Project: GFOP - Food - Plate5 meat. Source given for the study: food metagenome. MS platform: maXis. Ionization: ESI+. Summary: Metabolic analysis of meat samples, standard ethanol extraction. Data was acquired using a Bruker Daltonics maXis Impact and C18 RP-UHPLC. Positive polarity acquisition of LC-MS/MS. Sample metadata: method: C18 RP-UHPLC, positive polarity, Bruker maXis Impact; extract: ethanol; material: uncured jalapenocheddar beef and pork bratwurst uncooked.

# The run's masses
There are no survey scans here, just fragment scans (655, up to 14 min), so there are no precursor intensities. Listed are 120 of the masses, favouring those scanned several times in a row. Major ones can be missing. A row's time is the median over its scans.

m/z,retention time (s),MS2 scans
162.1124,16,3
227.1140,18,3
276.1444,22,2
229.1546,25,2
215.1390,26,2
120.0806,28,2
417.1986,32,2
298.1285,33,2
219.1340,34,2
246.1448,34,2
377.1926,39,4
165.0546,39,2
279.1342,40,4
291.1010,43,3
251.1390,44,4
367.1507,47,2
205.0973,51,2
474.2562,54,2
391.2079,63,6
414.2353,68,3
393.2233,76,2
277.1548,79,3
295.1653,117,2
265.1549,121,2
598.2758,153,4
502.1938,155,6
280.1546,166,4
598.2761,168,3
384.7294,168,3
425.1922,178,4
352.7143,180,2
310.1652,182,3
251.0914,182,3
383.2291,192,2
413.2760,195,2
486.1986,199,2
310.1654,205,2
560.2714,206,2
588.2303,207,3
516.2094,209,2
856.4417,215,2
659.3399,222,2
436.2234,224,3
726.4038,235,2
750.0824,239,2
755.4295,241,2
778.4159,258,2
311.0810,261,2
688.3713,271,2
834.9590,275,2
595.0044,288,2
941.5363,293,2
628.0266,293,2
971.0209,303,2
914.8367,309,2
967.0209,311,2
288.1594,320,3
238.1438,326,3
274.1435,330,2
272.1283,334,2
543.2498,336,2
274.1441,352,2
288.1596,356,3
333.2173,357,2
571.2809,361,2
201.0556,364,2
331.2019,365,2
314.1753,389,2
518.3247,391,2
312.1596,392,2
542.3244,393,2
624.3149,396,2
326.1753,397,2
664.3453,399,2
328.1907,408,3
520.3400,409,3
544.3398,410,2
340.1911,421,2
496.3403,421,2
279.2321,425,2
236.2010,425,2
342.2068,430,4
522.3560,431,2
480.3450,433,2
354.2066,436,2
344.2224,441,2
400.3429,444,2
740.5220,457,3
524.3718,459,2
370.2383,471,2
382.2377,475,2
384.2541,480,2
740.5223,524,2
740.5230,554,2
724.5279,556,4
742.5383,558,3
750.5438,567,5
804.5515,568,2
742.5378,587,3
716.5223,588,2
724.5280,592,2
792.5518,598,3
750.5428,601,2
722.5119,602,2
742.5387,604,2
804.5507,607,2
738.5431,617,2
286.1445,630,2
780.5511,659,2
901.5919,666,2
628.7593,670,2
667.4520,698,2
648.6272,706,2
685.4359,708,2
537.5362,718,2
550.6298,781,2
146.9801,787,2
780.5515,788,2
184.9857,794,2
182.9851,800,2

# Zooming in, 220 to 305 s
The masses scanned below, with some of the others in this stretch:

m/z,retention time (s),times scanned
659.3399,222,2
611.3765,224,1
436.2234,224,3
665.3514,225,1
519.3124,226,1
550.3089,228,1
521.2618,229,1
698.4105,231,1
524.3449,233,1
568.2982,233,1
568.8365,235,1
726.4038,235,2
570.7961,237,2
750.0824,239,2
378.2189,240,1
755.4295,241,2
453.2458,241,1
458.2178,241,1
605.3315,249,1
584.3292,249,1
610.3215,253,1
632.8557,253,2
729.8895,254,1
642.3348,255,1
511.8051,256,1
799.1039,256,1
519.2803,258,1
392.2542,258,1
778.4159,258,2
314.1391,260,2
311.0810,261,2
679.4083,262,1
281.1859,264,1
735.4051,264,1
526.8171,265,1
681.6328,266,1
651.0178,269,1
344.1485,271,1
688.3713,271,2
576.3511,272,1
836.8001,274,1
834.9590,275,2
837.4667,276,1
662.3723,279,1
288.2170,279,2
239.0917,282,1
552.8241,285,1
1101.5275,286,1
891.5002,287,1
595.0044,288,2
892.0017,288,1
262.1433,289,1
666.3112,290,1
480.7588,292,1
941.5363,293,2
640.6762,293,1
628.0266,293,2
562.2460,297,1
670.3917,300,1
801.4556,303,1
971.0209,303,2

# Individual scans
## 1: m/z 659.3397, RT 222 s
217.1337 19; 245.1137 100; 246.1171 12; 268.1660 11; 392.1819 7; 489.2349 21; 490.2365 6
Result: Likely CC(NC(=O)C(N)C(C)C)C(=O)N1CCCC1C(=O)NC(Cc1ccccc1)C(=O)N1CCCC1C(=O)NC(CCC(=O)O)C(=O)O or a close isomer (C32H46N6O9, [M+H]+). (p = 0.80). Class: Carboxylic acids and derivatives.
Peaks: 217.1337: C13H17N2O+; 268.1660: C13H22N3O3+; 392.1819: C19H26N3O6+; 489.2349: C24H33N4O7+

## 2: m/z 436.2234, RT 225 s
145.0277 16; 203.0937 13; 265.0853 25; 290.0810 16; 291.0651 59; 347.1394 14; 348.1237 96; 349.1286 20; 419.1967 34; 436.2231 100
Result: Ion C25H30N3O4+, likely [M+H]+ of C25H29N3O4; structure open. (p = 0.98).
Peaks: 145.0277: C9H5O2+; 203.0937: C12H13NO2+•; 265.0853: C17H13O3+; 290.0810: C18H12NO3+; 291.0651: C18H11O4+; 347.1394: C21H19N2O3+ (C4H11NO lost); 348.1237: C21H18NO4+ (C4H12N2 lost); 419.1967: C25H27N2O4+ (NH3 lost); 436.2231: C25H30N3O4+ (precursor)
Candidates for C25H29N3O4 [M+H]+, with the chance of each: Cadabicine, O=C1C=Cc2ccc(O)c(c2)Oc2ccc(cc2)C=CC(=O)NCCCNCCCCN1 (28%); O=C1C=Cc2ccc(cc2)Oc2cc(ccc2O)C=CC(=O)NCCCNCCCCN1 (in silico) (8%); not listed (64%)

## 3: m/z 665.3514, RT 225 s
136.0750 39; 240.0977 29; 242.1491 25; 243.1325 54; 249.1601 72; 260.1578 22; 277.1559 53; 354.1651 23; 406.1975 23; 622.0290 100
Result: Ion C31H49N6O10+, likely [M+H]+ of C31H48N6O10; structure open. (p = 0.98). Class: Carboxylic acids and derivatives.
Peaks: 136.0750: C8H10NO+; 240.0977: C10H14N3O4+; 242.1491: C11H20N3O3+; 243.1325: C9H17N5O3+•; 249.1601: C14H21N2O2+; 354.1651: C16H24N3O6+; 406.1975: C20H28N3O6+
Candidates for C31H48N6O10 [M+H]+, with the chance of each: CC(C)CC(NC(=O)C(CCC(N)=O)NC(=O)C(CCC(=O)O)NC(=O)C(CC(C)C)NC(=O)C(N)Cc1ccc(O)cc1)C(=O)O (in silico) (7%); CCC(C)C(NC(=O)C(CCC(N)=O)NC(=O)C(CCC(=O)O)NC(=O)C(CC(C)C)NC(=O)C(N)Cc1ccc(O)cc1)C(=O)O (in silico) (4%); CCC(C)C(NC(=O)C(N)Cc1ccc(O)cc1)C(=O)NC(CCC(=O)O)C(=O)NC(CCC(N)=O)C(=O)NC(CC(C)C)C(=O)O (in silico) (3%); not listed (86%)

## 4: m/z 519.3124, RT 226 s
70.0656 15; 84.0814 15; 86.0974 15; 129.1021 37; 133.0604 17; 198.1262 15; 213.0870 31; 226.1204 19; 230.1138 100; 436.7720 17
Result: Small ions: 129.1021 C6H13N2O+, 70.0656 C4H8N+. No confident formula. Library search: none.

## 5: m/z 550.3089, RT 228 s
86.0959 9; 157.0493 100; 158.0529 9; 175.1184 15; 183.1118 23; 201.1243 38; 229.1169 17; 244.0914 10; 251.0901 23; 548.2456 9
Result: Small ions: 157.0493 C7H9O4+, 86.0959 C5H12N+. No confident formula. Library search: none.

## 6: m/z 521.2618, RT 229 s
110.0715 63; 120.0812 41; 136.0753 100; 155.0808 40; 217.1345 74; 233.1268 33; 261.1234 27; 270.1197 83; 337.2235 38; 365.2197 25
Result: Small ions: 136.0753 C8H10NO+, 120.0812 C8H10N+, 110.0715 C5H8N3+. Commonly read as 136.0753 (tyrosine immonium), 120.0812 (phenylalanine immonium), 110.0715 (histidine immonium), though other structures fit. No confident formula. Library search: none.

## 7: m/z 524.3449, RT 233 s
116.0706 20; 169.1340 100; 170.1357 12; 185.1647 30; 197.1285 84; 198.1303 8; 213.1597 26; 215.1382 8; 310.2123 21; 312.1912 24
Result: Tentatively CC(C)CC(NC(=O)C(N)C(C)C)C(=O)N1CCCC1C(=O)NC(C(=O)N1CCCC1C(=O)O)C(C)C or a related isomer (C26H45N5O6, [M+H]+). (p = 0.58). Class: Polypeptides.
Peaks: 116.0706: C5H10NO2+; 169.1340: C9H17N2O+; 185.1647: C10H21N2O+; 197.1285: C10H17N2O2+; 213.1597: C11H21N2O2+; 215.1382: C10H19N2O3+; 310.2123: C16H28N3O3+; 312.1912: C15H26N3O4+

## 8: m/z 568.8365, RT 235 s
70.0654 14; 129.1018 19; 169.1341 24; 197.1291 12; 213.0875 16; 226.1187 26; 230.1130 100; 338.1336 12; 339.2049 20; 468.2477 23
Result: Small ions: 129.1018 C6H13N2O+, 70.0654 C4H8N+. No confident formula. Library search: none.

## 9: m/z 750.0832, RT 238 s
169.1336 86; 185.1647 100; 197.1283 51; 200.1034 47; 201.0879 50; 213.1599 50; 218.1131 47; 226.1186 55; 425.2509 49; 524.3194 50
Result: Small ions: 169.1336 C9H17N2O+. No confident formula. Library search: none.

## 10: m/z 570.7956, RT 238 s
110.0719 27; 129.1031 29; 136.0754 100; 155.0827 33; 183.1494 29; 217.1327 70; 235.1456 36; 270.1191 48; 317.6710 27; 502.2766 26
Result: Small ions: 136.0754 C8H10NO+. Commonly read as 136.0754 (tyrosine immonium), though other structures fit. No confident formula. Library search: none.

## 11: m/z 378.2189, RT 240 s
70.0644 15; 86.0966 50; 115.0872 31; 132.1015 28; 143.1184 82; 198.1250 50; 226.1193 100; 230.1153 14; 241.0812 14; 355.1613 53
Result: Small ions: 143.1184 C7H15N2O+, 132.1015 C6H14NO2+, 86.0966 C5H12N+. Commonly read as 86.0966 (leucine or isoleucine immonium), though other structures fit. No confident formula. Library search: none.

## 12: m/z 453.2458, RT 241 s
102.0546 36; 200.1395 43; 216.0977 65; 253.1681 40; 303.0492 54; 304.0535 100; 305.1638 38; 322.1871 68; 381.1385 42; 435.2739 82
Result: Small ions: 102.0546 C4H8NO2+. No confident formula. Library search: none.

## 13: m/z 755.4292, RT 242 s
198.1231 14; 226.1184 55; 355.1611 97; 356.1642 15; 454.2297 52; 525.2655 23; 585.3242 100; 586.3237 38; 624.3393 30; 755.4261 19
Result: Ion C34H59N8O11+, likely [M+H]+ of C34H58N8O11; structure open. (p = 0.90).
Peaks: 198.1231: C9H16N3O2+; 226.1184: C10H16N3O3+; 454.2297: C20H32N5O7+; 525.2655: C23H37N6O8+; 585.3242: C26H45N6O9+; 586.3237: C29H48NO11+; 755.4261: C34H59N8O11+ (precursor)

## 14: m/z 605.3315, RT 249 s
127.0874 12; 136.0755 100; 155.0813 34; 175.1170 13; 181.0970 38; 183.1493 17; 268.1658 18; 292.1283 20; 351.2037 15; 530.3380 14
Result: Small ions: 155.0813 C7H11N2O2+, 136.0755 C8H10NO+. Commonly read as 136.0755 (tyrosine immonium), though other structures fit. No confident formula. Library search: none.

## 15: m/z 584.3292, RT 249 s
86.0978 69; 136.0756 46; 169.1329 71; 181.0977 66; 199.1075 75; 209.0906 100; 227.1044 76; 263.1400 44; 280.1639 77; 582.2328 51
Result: Small ions: 136.0756 C8H10NO+. Commonly read as 136.0756 (tyrosine immonium), though other structures fit. No confident formula. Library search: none.

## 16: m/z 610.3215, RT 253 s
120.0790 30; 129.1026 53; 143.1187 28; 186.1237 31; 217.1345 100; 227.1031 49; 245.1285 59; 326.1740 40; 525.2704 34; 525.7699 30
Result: Small ions: 129.1026 C6H13N2O+. No confident formula. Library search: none.

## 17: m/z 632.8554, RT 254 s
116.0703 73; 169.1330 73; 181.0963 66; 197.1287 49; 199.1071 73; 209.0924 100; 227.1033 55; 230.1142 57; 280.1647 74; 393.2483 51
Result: Small ions: 116.0703 C5H10NO2+. No confident formula. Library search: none.

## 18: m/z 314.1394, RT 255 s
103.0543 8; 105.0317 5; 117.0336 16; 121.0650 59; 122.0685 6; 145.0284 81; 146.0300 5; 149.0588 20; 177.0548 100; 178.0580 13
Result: C18H19NO4, seen as [M+H]+. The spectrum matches feruloyltyramine, COc1cc(C=CC(=O)NCCc2ccc(O)cc2)ccc1O (MSI level 2). Belongs to Phenols.
Peaks: 103.0543: C8H7+; 117.0336: C8H5O+; 121.0650: C8H9O+ from *CCc1ccc(O)cc1; 145.0284: C9H5O2+; 149.0588: C9H9O2+ from *C=Cc1ccc(O)c(OC)c1; 177.0548: C10H9O3+ feruloyl acylium

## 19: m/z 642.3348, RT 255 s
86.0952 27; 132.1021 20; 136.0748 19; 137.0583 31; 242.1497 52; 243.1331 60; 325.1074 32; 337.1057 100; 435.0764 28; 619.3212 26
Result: Small ions: 132.1021 C6H14NO2+. No confident formula. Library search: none.

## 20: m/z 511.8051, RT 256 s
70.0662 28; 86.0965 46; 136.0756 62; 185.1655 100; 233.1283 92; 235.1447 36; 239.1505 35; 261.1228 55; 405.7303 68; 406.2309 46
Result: Small ions: 136.0756 C8H10NO+, 86.0965 C5H12N+. Commonly read as 136.0756 (tyrosine immonium), 86.0965 (leucine or isoleucine immonium), though other structures fit. No confident formula. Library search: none.

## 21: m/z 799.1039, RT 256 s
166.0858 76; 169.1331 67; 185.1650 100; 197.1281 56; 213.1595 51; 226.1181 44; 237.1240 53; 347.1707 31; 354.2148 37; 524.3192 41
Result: Small ions: 169.1331 C9H17N2O+. No confident formula. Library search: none.

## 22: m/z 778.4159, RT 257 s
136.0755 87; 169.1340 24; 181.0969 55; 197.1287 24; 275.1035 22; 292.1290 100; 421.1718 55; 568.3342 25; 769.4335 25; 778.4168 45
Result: Small ions: 169.1340 C9H17N2O+, 136.0755 C8H10NO+. Commonly read as 136.0755 (tyrosine immonium), though other structures fit. No confident formula. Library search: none.

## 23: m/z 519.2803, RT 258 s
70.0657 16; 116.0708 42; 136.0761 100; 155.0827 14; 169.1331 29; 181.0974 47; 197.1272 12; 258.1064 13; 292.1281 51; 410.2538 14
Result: Small ions: 169.1331 C9H17N2O+, 136.0761 C8H10NO+, 116.0708 C5H10NO2+. Commonly read as 136.0761 (tyrosine immonium), though other structures fit. No confident formula. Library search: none.

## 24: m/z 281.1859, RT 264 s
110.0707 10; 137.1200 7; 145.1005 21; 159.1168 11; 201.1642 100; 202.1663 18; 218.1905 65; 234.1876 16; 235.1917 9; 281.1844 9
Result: Ranked ion formulas (unconfirmed): C15H25N2O3+, score 0.58. The first would be C15H24N2O3 as [M+H]+. Assuming C15H25N2O3+: assigned product ions: 159.1168 C12H15+, 145.1005 C11H13+. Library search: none.

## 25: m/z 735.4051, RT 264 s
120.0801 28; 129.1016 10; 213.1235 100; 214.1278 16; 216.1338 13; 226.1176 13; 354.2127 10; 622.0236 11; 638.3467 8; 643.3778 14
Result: No confident formula. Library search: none.

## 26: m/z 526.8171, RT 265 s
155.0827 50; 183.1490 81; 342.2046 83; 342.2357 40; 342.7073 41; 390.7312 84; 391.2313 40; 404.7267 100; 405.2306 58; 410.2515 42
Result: No confident formula. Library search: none.

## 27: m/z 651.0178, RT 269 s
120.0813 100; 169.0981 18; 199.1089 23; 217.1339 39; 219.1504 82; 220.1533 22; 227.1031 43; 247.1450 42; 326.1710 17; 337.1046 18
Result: Small ions: 120.0813 C8H10N+. Commonly read as 120.0813 (phenylalanine immonium), though other structures fit. No confident formula. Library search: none.

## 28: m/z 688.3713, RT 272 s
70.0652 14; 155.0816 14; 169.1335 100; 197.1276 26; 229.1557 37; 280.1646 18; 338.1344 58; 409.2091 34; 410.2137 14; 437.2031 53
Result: Small ions: 169.1335 C9H17N2O+, 155.0816 C7H11N2O2+, 70.0652 C4H8N+. No confident formula. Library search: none.

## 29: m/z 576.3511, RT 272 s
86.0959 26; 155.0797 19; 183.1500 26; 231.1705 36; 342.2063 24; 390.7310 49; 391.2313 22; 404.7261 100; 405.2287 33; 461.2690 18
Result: Best ion formula, uncertain: C28H46N7O6+. This spectrum alone may not be enough to confirm it. (p = 0.76).
Peaks: 86.0959: C5H12N+; 155.0797: C5H9N5O+•; 183.1500: C10H19N2O+; 231.1705: C11H23N2O3+; 342.2063: C21H28NO3+; 391.2313: C18H29N7O3+•

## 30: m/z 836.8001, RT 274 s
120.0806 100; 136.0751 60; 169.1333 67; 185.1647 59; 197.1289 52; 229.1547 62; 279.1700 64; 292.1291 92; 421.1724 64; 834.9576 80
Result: Small ions: 169.1333 C9H17N2O+, 120.0806 C8H10N+. Commonly read as 120.0806 (phenylalanine immonium), though other structures fit. No confident formula. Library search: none.

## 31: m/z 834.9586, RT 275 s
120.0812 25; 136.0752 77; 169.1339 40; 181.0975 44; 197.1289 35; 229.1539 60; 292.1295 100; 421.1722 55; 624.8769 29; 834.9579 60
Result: Small ions: 169.1339 C9H17N2O+, 136.0752 C8H10NO+, 120.0812 C8H10N+. Commonly read as 136.0752 (tyrosine immonium), 120.0812 (phenylalanine immonium), though other structures fit. No confident formula. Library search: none.

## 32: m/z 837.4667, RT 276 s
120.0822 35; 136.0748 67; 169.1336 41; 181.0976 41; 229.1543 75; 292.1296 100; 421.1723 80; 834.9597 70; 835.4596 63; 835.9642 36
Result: Small ions: 169.1336 C9H17N2O+. No confident formula. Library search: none.

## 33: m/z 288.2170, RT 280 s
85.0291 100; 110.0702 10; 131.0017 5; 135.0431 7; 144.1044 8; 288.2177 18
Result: Ion formula C15H30NO4+; adduct and structure open. (p = 1.00). Class: Fatty Acyls.
Peaks: 85.0291: C4H5O2+; 135.0431: C8H7O2+; 288.2177: C15H30NO4+ (precursor)

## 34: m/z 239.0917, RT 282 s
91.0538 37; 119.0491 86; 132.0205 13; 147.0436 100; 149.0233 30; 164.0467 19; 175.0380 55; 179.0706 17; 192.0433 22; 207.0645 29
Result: Tentatively Methyl sinapate, COC(=O)C=Cc1cc(OC)c(O)c(OC)c1 (C12H14O5, [M+H]+). (p = 0.57). Class: Cinnamic acids and derivatives.
Peaks: 91.0538: C7H7+; 119.0491: C8H7O+; 147.0436: C9H7O2+ (C3H8O3 lost); 149.0233: C8H5O3+ (C4H10O2 lost); 164.0467: C9H8O3+•; 175.0380: C10H7O3+; 179.0706: C10H11O3+ (C2H4O2 lost); 207.0645: C11H11O4+ (CH4O lost)
Candidates for C12H14O5 [M+H]+, with the chance of each: Methyl sinapate, COC(=O)C=Cc1cc(OC)c(O)c(OC)c1 (57%); methyl 5-hydroxy-4-methoxy-2-(1-methoxyethenyl)benzoate, C=C(OC)c1cc(OC)c(O)cc1C(=O)OC (10%); not listed (33%)

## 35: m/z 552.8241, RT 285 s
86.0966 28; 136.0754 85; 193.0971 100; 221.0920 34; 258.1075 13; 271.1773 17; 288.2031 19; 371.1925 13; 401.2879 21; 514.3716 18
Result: Small ions: 136.0754 C8H10NO+, 86.0966 C5H12N+. Commonly read as 136.0754 (tyrosine immonium), 86.0966 (leucine or isoleucine immonium), though other structures fit. No confident formula. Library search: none.

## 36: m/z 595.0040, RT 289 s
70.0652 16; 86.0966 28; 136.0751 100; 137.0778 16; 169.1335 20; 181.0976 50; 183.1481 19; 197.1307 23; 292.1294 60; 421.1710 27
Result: Small ions: 169.1335 C9H17N2O+, 86.0966 C5H12N+, 70.0652 C4H8N+. Commonly read as 86.0966 (leucine or isoleucine immonium), 70.0652 (proline immonium), though other structures fit. No confident formula. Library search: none.

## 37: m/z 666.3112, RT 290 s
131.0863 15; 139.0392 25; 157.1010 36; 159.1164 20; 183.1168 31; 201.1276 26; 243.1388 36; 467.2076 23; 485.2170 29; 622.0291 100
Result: Ion formula C33H48NO13+; adduct and structure open.

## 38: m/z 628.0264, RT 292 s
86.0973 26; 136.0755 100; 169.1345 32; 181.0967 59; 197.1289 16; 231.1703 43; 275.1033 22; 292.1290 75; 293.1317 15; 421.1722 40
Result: Small ions: 136.0755 C8H10NO+. Commonly read as 136.0755 (tyrosine immonium), though other structures fit. No confident formula. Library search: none.

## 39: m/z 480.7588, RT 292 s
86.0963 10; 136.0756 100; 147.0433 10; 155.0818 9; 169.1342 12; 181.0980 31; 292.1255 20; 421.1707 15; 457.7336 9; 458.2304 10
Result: Small ions: 155.0818 C7H11N2O2+, 136.0756 C8H10NO+, 86.0963 C5H12N+. Commonly read as 136.0756 (tyrosine immonium), though other structures fit. No confident formula. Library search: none.

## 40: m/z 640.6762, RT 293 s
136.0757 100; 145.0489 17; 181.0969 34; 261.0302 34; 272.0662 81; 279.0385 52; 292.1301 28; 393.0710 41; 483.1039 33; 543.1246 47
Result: Small ions: 136.0757 C8H10NO+. Commonly read as 136.0757 (tyrosine immonium), though other structures fit. No confident formula. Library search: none.

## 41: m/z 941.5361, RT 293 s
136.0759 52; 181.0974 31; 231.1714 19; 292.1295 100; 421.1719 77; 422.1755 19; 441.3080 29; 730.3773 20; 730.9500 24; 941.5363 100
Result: Small ions: 136.0759 C8H10NO+. Commonly read as 136.0759 (tyrosine immonium), though other structures fit. No confident formula. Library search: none.

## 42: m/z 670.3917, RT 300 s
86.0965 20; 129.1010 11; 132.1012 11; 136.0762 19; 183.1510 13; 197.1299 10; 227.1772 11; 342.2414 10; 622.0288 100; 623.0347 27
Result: Small ions: 86.0965 C5H12N+. Commonly read as 86.0965 (leucine or isoleucine immonium), though other structures fit. No confident formula. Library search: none.

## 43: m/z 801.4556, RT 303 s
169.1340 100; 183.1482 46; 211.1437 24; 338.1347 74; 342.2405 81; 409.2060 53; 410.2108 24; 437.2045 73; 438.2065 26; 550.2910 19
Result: Small ions: 169.1340 C9H17N2O+. No confident formula. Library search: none.

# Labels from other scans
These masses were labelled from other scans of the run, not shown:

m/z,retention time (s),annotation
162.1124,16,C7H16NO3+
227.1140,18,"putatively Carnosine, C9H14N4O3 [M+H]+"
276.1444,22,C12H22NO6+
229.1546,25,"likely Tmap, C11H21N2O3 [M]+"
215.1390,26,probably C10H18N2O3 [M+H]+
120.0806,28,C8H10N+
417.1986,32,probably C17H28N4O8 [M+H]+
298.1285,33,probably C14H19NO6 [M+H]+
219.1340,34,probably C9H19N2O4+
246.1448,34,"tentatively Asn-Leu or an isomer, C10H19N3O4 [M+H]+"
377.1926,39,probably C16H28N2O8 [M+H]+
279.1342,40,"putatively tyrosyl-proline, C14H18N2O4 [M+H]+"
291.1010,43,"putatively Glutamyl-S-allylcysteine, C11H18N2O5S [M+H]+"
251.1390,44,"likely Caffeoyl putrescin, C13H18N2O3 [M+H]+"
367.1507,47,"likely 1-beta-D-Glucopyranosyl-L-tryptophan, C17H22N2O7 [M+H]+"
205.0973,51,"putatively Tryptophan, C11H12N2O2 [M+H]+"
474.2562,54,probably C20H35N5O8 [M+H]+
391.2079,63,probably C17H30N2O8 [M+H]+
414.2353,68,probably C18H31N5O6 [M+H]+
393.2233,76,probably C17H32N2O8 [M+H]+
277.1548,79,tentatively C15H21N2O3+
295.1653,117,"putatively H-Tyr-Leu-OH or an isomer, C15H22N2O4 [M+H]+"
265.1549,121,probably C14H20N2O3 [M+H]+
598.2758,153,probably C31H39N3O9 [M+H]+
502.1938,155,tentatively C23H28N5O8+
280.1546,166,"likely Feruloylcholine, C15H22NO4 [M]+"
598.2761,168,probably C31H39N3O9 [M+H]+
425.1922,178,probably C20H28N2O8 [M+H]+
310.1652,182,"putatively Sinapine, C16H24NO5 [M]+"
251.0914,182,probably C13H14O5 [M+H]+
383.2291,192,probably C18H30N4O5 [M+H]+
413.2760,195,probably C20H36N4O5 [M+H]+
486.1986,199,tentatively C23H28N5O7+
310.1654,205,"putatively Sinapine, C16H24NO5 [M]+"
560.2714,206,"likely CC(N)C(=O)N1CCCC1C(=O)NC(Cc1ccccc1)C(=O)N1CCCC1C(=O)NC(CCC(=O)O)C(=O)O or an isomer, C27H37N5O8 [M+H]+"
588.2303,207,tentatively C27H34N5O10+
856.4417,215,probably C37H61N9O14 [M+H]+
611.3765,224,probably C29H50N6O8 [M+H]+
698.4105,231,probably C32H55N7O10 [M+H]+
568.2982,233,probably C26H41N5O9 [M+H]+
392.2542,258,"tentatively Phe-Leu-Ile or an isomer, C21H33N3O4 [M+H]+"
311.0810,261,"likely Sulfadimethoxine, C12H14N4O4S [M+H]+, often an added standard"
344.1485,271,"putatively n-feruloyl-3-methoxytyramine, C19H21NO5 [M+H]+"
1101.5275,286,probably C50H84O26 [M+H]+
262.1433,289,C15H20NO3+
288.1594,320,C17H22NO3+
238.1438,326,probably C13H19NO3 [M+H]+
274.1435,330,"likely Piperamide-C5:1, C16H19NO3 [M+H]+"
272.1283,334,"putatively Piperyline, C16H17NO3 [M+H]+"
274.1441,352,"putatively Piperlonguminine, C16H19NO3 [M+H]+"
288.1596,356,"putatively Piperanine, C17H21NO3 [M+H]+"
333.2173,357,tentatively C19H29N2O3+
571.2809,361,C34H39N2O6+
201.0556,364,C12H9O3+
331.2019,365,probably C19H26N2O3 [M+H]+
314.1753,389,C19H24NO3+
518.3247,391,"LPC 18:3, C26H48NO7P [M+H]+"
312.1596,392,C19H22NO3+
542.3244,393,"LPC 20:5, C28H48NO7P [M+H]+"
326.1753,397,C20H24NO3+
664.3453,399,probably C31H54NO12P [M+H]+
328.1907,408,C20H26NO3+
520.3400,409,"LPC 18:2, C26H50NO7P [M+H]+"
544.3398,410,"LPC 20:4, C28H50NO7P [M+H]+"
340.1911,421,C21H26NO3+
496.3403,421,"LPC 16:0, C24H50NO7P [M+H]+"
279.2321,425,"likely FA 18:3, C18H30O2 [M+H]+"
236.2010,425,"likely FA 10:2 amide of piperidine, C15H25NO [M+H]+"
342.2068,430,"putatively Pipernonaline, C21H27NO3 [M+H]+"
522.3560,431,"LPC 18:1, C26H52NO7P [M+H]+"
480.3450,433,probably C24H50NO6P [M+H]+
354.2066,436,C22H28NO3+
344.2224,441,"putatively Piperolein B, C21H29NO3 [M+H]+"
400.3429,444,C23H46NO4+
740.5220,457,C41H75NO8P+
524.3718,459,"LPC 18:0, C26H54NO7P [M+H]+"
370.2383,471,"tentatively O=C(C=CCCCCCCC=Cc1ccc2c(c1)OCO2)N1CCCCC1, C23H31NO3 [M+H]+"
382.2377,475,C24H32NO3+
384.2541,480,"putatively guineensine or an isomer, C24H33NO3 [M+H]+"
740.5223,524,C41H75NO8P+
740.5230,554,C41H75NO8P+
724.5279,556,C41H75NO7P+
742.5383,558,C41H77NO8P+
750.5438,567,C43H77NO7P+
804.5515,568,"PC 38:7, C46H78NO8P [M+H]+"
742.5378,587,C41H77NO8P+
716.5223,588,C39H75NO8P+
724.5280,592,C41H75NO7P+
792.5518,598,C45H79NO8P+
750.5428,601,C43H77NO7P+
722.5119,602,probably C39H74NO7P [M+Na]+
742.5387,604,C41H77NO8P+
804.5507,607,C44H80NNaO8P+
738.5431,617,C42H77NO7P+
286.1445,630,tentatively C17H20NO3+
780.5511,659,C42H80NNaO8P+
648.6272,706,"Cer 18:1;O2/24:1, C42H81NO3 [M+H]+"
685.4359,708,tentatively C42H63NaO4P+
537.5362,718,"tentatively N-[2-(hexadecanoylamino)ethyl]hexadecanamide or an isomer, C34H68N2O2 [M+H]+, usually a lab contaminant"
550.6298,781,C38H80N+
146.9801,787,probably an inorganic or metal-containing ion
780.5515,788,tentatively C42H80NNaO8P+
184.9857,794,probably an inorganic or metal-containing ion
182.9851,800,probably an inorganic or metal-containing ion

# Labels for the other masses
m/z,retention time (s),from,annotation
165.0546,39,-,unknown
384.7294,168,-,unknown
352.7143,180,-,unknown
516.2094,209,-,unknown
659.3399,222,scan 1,"likely CC(NC(=O)C(N)C(C)C)C(=O)N1CCCC1C(=O)NC(Cc1ccccc1)C(=O)N1CCCC1C(=O)NC(CCC(=O)O)C(=O)O or an isomer, C32H46N6O9 [M+H]+"
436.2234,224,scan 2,probably C25H29N3O4 [M+H]+
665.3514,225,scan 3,probably C31H48N6O10 [M+H]+
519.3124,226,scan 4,unknown
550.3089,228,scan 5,unknown
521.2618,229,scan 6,unknown
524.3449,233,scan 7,"tentatively CC(C)CC(NC(=O)C(N)C(C)C)C(=O)N1CCCC1C(=O)NC(C(=O)N1CCCC1C(=O)O)C(C)C or an isomer, C26H45N5O6 [M+H]+"
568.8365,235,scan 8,unknown
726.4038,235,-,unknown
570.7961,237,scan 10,unknown
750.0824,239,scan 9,unknown
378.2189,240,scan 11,unknown
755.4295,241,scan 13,probably C34H58N8O11 [M+H]+
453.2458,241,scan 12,unknown
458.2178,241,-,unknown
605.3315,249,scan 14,unknown
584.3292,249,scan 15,unknown
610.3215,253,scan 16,unknown
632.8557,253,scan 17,unknown
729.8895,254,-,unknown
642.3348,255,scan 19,unknown
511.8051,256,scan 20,unknown
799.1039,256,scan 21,unknown
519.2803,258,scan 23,unknown
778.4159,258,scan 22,unknown
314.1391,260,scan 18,"putatively feruloyltyramine, C18H19NO4 [M+H]+"
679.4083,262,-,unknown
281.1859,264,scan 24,unknown
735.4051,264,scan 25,unknown
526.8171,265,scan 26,unknown
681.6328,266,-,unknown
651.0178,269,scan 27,unknown
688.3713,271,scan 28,unknown
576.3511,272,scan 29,tentatively C28H46N7O6+
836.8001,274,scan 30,unknown
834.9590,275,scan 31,unknown
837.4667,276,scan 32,unknown
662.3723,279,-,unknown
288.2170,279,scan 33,C15H30NO4+
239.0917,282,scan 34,"tentatively Methyl sinapate, C12H14O5 [M+H]+"
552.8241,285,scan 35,unknown
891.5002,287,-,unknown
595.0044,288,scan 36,unknown
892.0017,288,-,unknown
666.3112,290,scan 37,probably C33H48NO13+
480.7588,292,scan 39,unknown
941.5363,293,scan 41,unknown
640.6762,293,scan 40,unknown
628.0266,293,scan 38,unknown
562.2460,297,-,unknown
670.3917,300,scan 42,unknown
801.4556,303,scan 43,unknown
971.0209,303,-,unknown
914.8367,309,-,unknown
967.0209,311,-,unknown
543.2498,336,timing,probably [2M+H]+ of the molecule that gives 272.1283 (putatively Piperyline)
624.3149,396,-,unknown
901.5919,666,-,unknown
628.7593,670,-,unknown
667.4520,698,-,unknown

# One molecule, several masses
- At 334 s, 2 masses probably come from one molecule, putatively Piperyline (C16H17NO3): 272.1283 [M+H]+ and 543.2498 [2M+H]+.